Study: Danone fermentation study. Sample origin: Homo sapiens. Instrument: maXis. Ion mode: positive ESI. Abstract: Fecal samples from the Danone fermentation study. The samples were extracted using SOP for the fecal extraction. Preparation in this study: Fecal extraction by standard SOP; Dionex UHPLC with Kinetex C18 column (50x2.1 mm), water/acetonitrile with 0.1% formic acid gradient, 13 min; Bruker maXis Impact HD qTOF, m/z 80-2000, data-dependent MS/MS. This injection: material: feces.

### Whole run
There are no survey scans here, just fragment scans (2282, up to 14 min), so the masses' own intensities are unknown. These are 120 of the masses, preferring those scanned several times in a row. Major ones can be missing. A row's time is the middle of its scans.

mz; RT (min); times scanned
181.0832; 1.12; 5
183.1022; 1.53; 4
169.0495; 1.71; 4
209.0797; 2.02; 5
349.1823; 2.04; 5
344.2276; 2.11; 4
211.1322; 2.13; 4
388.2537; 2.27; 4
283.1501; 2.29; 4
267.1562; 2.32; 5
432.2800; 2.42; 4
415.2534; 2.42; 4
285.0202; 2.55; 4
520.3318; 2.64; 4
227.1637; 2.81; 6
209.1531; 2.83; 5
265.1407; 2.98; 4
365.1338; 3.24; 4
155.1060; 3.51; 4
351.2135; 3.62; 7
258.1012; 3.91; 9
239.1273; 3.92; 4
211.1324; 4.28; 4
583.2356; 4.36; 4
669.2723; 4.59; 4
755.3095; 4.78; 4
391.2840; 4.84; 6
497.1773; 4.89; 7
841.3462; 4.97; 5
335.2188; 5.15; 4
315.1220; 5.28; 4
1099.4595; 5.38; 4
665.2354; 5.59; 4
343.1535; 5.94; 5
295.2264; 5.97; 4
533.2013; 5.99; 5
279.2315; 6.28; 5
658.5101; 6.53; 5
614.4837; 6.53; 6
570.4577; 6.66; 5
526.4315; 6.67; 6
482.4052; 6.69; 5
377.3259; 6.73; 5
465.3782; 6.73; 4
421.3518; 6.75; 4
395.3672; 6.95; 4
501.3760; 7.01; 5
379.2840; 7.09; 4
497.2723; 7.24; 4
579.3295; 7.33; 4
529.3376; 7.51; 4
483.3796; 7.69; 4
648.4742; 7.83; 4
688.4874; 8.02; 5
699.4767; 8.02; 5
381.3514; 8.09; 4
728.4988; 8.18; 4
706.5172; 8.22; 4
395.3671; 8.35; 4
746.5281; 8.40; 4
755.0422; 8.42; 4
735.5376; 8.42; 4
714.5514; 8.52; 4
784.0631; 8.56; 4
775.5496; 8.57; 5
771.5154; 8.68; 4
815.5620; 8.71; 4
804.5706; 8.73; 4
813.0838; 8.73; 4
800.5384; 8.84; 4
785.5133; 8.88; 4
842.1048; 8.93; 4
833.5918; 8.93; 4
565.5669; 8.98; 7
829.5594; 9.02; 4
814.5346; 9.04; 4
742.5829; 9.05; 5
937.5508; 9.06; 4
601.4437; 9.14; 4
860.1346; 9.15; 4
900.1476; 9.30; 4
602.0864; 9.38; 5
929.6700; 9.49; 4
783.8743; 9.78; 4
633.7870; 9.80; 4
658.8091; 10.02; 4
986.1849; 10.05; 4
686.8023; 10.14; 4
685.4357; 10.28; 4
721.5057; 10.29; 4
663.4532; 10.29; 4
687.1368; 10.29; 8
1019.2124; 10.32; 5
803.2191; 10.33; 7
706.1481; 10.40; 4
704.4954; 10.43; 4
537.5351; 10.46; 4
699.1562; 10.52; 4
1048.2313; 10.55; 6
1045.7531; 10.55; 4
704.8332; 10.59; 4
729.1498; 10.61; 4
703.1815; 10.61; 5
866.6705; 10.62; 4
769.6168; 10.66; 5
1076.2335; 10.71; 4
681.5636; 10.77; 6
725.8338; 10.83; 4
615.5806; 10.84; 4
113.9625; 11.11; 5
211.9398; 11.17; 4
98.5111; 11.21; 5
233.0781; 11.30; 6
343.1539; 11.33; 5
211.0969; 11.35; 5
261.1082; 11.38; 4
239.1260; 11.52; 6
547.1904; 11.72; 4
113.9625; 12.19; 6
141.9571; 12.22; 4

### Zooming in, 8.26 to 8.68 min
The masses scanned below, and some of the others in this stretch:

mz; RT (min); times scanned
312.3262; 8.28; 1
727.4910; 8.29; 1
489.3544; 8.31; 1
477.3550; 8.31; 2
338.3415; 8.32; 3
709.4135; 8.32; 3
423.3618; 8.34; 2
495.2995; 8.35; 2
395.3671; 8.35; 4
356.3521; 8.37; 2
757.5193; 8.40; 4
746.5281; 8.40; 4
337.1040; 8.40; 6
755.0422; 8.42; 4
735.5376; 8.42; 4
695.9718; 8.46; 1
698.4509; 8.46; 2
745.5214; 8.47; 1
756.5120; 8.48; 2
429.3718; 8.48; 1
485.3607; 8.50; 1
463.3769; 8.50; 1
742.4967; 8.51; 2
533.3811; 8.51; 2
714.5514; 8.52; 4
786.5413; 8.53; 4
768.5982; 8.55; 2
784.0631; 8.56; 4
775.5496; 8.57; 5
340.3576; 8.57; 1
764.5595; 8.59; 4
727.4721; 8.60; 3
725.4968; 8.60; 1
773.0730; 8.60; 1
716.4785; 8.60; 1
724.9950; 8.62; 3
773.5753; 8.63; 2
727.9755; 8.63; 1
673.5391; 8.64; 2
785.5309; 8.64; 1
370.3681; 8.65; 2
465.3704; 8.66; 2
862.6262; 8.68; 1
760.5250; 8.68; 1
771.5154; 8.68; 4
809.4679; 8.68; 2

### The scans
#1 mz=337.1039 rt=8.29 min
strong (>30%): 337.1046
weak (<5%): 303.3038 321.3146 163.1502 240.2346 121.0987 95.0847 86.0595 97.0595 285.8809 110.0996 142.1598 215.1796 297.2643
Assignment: Ion formula probably C18H18NaO5+.

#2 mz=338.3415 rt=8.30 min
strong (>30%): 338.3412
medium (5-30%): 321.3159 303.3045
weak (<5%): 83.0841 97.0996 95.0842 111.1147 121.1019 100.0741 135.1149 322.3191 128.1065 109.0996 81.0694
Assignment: Neutral losses: H2O + NH3 to 303.3045. Composition C22H44NO+; not identified further. A better scan would help confirm this.

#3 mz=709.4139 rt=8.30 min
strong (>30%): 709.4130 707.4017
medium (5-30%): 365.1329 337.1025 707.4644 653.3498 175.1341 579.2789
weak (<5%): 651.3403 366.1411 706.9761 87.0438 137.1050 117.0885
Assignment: Neutral losses: C4H8 to 653.3498. By mass alone: 87.0438 C4H7O2+. Formula: undetermined. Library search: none.

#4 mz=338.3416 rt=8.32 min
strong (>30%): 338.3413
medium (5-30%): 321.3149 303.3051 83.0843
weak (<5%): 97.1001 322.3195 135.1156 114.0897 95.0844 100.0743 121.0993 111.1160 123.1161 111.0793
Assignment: Neutral losses: NH3 to 321.3149. Tentatively the lipid FA 22:1 amide (C22H43NO, [M+H]+).

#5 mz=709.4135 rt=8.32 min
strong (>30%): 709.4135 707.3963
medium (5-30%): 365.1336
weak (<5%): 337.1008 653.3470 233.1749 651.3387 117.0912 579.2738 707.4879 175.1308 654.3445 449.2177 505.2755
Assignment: Neutral losses: C4H8 to 653.3470. By mass alone: 117.0912 C6H13O2+. Formula: undetermined. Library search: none.

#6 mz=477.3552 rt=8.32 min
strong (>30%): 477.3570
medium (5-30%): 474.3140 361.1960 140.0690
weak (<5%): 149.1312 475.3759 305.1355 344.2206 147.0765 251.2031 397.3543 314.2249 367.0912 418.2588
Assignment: By mass alone: 149.1312 C11H17+. Formula: undetermined. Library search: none.

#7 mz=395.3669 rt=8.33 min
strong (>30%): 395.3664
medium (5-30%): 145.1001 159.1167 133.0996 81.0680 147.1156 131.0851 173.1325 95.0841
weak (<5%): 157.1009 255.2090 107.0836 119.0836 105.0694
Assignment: Ion formula probably C29H47+.
Possible structures (probability): Ikshusterol, CCC(CCC(C)C1CCC2C3C(O)C=C4CC(O)CCC4(C)C3CCC12C)C(C)C as [M+H-2H2O]+ 0.19 | Stigmast-4-ene-3,6-diol, CCC(CCC(C)C1CCC2C3CC(O)C4=CC(O)CCC4(C)C3CCC12C)C(C)C as [M+H-2H2O]+ 0.04 | CCC(CCC(C)C1CCC2C3C=CC4=CC=CCC4(C)C3CCC12C)C(C)C as [M+H]+ 0.04 | none of these 0.73

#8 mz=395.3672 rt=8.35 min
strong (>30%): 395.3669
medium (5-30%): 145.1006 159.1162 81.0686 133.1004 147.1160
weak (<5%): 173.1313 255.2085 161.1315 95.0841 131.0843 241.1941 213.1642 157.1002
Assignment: Ion formula probably C29H47+. Likely class: Steroids and steroid derivatives.
Possible structures (probability): Ikshusterol, CCC(CCC(C)C1CCC2C3C(O)C=C4CC(O)CCC4(C)C3CCC12C)C(C)C as [M+H-2H2O]+ 0.19 | Stigmast-4-ene-3,6-diol, CCC(CCC(C)C1CCC2C3CC(O)C4=CC(O)CCC4(C)C3CCC12C)C(C)C as [M+H-2H2O]+ 0.04 | CCC(CCC(C)C1CCC2C3C=CC4=CC=CCC4(C)C3CCC12C)C(C)C as [M+H]+ 0.04 | none of these 0.73

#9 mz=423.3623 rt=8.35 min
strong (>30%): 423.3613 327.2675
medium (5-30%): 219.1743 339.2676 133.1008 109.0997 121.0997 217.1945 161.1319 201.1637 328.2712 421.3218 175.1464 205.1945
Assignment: Composition C30H47O+; not identified further. A better scan would help confirm this.

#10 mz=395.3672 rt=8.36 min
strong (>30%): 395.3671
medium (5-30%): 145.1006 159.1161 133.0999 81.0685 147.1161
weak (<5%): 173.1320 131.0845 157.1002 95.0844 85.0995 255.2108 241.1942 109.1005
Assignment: Ion formula probably C29H47+. Likely class: Steroids and steroid derivatives.
Possible structures (probability): Ikshusterol, CCC(CCC(C)C1CCC2C3C(O)C=C4CC(O)CCC4(C)C3CCC12C)C(C)C as [M+H-2H2O]+ 0.19 | Stigmast-4-ene-3,6-diol, CCC(CCC(C)C1CCC2C3CC(O)C4=CC(O)CCC4(C)C3CCC12C)C(C)C as [M+H-2H2O]+ 0.04 | CCC(CCC(C)C1CCC2C3C=CC4=CC=CCC4(C)C3CCC12C)C(C)C as [M+H]+ 0.04 | none of these 0.73

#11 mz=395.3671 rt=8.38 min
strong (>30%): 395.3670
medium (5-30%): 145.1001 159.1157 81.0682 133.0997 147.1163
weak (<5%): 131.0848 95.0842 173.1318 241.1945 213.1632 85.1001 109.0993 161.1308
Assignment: Ion formula probably C29H47+.
Possible structures (probability): Ikshusterol, CCC(CCC(C)C1CCC2C3C(O)C=C4CC(O)CCC4(C)C3CCC12C)C(C)C as [M+H-2H2O]+ 0.19 | Stigmast-4-ene-3,6-diol, CCC(CCC(C)C1CCC2C3CC(O)C4=CC(O)CCC4(C)C3CCC12C)C(C)C as [M+H-2H2O]+ 0.04 | CCC(CCC(C)C1CCC2C3C=CC4=CC=CCC4(C)C3CCC12C)C(C)C as [M+H]+ 0.04 | none of these 0.73

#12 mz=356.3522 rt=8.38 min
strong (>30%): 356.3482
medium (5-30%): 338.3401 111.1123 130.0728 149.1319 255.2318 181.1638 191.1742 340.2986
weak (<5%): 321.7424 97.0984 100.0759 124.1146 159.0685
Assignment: Neutral losses: H2O to 338.3401. By mass alone: 149.1319 C11H17+, 100.0759 C5H10NO+. Formula: undetermined. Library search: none.

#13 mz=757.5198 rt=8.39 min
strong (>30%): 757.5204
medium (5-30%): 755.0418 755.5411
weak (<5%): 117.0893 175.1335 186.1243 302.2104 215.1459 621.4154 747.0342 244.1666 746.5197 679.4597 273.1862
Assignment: Ion formula probably C41H75NO9P+. What was isolated is the M+1 isotope of that ion.

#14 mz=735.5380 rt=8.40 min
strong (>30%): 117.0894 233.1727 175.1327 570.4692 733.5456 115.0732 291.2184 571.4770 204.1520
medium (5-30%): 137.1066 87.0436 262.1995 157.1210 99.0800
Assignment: By mass alone: 137.1066 C8H13N2+, 99.0800 C6H11O+, 87.0436 C4H7O2+. Formula: undetermined. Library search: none.

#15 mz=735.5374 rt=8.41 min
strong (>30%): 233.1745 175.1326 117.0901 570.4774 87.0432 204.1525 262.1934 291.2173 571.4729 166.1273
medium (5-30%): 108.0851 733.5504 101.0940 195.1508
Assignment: By mass alone: 87.0432 C4H7O2+. Formula: undetermined. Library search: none.

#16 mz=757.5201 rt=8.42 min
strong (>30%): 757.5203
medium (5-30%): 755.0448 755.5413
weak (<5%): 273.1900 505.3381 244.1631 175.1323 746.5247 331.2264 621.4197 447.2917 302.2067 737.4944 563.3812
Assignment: Ion formula probably C41H75NO9P+. What was isolated is the M+1 isotope of that ion.

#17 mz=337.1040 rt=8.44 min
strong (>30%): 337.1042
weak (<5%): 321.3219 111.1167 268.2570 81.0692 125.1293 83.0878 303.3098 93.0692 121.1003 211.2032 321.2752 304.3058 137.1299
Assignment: By mass alone: 121.1003 C9H13+, 111.1167 C8H15+, 93.0692 C7H9+, 81.0692 C6H9+. Formula: undetermined. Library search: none.

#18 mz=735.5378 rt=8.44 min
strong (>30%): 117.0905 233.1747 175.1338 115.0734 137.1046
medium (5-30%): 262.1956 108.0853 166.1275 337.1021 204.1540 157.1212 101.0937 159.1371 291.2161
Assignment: Formula: undetermined. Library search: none.

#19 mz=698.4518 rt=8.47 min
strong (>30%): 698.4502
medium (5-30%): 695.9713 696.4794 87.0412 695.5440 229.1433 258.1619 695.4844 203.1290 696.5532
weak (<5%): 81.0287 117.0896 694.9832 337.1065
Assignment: Formula: undetermined. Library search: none.

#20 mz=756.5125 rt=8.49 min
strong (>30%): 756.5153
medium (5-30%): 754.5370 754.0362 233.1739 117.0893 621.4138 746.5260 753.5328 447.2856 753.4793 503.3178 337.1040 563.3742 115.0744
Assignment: Ion formula probably C41H75NO9P+. A better scan would help confirm this.

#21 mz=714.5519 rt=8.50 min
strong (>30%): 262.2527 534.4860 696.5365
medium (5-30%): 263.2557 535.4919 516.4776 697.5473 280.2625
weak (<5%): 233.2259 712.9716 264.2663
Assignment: Neutral losses: C6H12O6 to 534.4860. Tentatively the lipid HexCer 34:2;O3 (C40H75NO9, [M+H]+).

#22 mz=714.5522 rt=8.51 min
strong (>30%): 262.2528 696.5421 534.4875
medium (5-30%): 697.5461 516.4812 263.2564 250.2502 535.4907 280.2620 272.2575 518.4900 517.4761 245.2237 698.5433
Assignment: Neutral losses: H2O to 696.5421, C6H12O6 to 534.4875. Tentatively the lipid HexCer 34:2;O3 (C40H75NO9, [M+H]+).

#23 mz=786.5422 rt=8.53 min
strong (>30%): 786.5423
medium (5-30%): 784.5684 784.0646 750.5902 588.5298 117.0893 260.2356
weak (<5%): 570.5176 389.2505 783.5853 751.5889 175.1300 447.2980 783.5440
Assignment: Ion formula probably C46H77NO7P+. A better scan would help confirm this.

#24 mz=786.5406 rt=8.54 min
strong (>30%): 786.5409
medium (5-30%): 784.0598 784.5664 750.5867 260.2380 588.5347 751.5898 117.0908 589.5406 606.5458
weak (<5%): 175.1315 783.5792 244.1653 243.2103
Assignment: Ion formula probably C46H77NO7P+. A better scan would help confirm this.

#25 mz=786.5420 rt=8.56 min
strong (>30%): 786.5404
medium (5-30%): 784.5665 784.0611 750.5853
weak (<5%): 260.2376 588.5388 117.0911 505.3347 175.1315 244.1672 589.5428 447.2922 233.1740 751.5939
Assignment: Ion formula probably C46H77NO7P+. A better scan would help confirm this.

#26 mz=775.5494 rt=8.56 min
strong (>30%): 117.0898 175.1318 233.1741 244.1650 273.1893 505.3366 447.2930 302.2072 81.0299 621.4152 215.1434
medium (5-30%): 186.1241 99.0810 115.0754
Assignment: By mass alone: 115.0754 C6H11O2+. Formula: undetermined. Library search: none.

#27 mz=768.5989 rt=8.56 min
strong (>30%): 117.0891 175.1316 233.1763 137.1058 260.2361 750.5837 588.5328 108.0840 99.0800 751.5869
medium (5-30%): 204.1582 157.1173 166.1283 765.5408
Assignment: Neutral losses: H2O to 750.5837, C6H12O6 to 588.5328. Ion formula probably C44H82NO9+. A better scan would help confirm this.

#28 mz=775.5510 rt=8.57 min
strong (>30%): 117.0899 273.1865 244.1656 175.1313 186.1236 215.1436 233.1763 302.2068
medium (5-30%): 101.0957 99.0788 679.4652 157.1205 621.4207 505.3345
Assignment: By mass alone: 101.0957 C6H13O+. Formula: undetermined. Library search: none.

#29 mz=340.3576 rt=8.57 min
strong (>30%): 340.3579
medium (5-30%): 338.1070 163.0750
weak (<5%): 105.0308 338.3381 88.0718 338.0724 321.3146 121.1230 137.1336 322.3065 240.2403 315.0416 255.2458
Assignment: Ion formula probably C22H46NO+. A better scan would help confirm this.

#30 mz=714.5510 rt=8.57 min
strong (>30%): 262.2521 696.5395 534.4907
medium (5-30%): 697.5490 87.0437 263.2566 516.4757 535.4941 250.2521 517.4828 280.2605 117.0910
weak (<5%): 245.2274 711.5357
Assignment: Neutral losses: H2O to 696.5395. Tentatively the lipid HexCer 34:2;O3 (C40H75NO9, [M+H]+).

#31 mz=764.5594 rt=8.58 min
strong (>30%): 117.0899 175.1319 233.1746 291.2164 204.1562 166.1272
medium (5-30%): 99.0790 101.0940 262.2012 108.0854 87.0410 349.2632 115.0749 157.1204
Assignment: Tentatively the lipid PC 36:4 (C44H80NO8P, [M+H-H2O]+). A better scan would help confirm this.

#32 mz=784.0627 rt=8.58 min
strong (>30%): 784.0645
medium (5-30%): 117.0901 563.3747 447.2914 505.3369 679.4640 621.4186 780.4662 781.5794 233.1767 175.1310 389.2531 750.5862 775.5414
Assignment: Formula: undetermined. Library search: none.

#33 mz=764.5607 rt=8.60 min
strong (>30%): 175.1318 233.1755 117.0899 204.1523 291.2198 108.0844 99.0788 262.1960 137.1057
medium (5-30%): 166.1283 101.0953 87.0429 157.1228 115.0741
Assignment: Tentatively the lipid PC 36:4 (C44H80NO8P, [M+H-H2O]+). A better scan would help confirm this.

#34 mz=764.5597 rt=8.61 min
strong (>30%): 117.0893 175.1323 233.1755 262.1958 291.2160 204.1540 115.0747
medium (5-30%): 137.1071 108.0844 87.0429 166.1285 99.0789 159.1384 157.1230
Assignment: Ion formula probably C44H79NO7P+. A better scan would help confirm this.

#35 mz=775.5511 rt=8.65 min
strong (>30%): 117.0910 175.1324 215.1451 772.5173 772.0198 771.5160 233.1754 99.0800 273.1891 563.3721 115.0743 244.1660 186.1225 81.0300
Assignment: By mass alone: 117.0910 C6H13O2+, 99.0800 C6H11O+. Formula: undetermined. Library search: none.

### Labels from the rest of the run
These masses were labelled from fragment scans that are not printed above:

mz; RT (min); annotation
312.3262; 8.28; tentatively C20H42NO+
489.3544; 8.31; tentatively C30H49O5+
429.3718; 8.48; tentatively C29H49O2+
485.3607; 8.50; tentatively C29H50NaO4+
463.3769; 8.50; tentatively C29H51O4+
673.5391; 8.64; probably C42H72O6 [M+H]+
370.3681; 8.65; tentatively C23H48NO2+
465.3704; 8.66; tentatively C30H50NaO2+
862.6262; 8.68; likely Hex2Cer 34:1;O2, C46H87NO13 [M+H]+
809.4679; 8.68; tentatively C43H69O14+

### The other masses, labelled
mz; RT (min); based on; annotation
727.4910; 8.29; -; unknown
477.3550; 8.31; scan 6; unknown
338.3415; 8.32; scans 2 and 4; tentatively FA 22:1 amide, C22H43NO [M+H]+, usually a lab contaminant
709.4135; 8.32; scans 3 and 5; unknown
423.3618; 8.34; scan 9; probably C30H47O+
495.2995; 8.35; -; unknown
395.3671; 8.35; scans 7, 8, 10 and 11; tentatively C29H47+
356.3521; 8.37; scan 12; unknown
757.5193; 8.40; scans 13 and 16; perhaps an isotope peak of C41H75NO9P+
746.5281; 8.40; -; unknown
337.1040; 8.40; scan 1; tentatively C18H18NaO5+
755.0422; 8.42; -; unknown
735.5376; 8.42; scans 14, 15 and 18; unknown
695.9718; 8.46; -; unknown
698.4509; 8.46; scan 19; unknown
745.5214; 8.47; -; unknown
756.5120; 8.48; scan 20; tentatively C41H75NO9P+
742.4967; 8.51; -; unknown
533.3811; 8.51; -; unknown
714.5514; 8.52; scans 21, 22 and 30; tentatively HexCer 34:2;O3, C40H75NO9 [M+H]+
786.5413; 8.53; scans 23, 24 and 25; tentatively C46H77NO7P+
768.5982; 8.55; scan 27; tentatively C44H82NO9+
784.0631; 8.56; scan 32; unknown
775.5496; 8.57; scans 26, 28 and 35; unknown
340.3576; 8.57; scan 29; tentatively C22H46NO+
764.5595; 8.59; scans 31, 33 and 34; tentatively PC 36:4, C44H80NO8P [M+H-H2O]+
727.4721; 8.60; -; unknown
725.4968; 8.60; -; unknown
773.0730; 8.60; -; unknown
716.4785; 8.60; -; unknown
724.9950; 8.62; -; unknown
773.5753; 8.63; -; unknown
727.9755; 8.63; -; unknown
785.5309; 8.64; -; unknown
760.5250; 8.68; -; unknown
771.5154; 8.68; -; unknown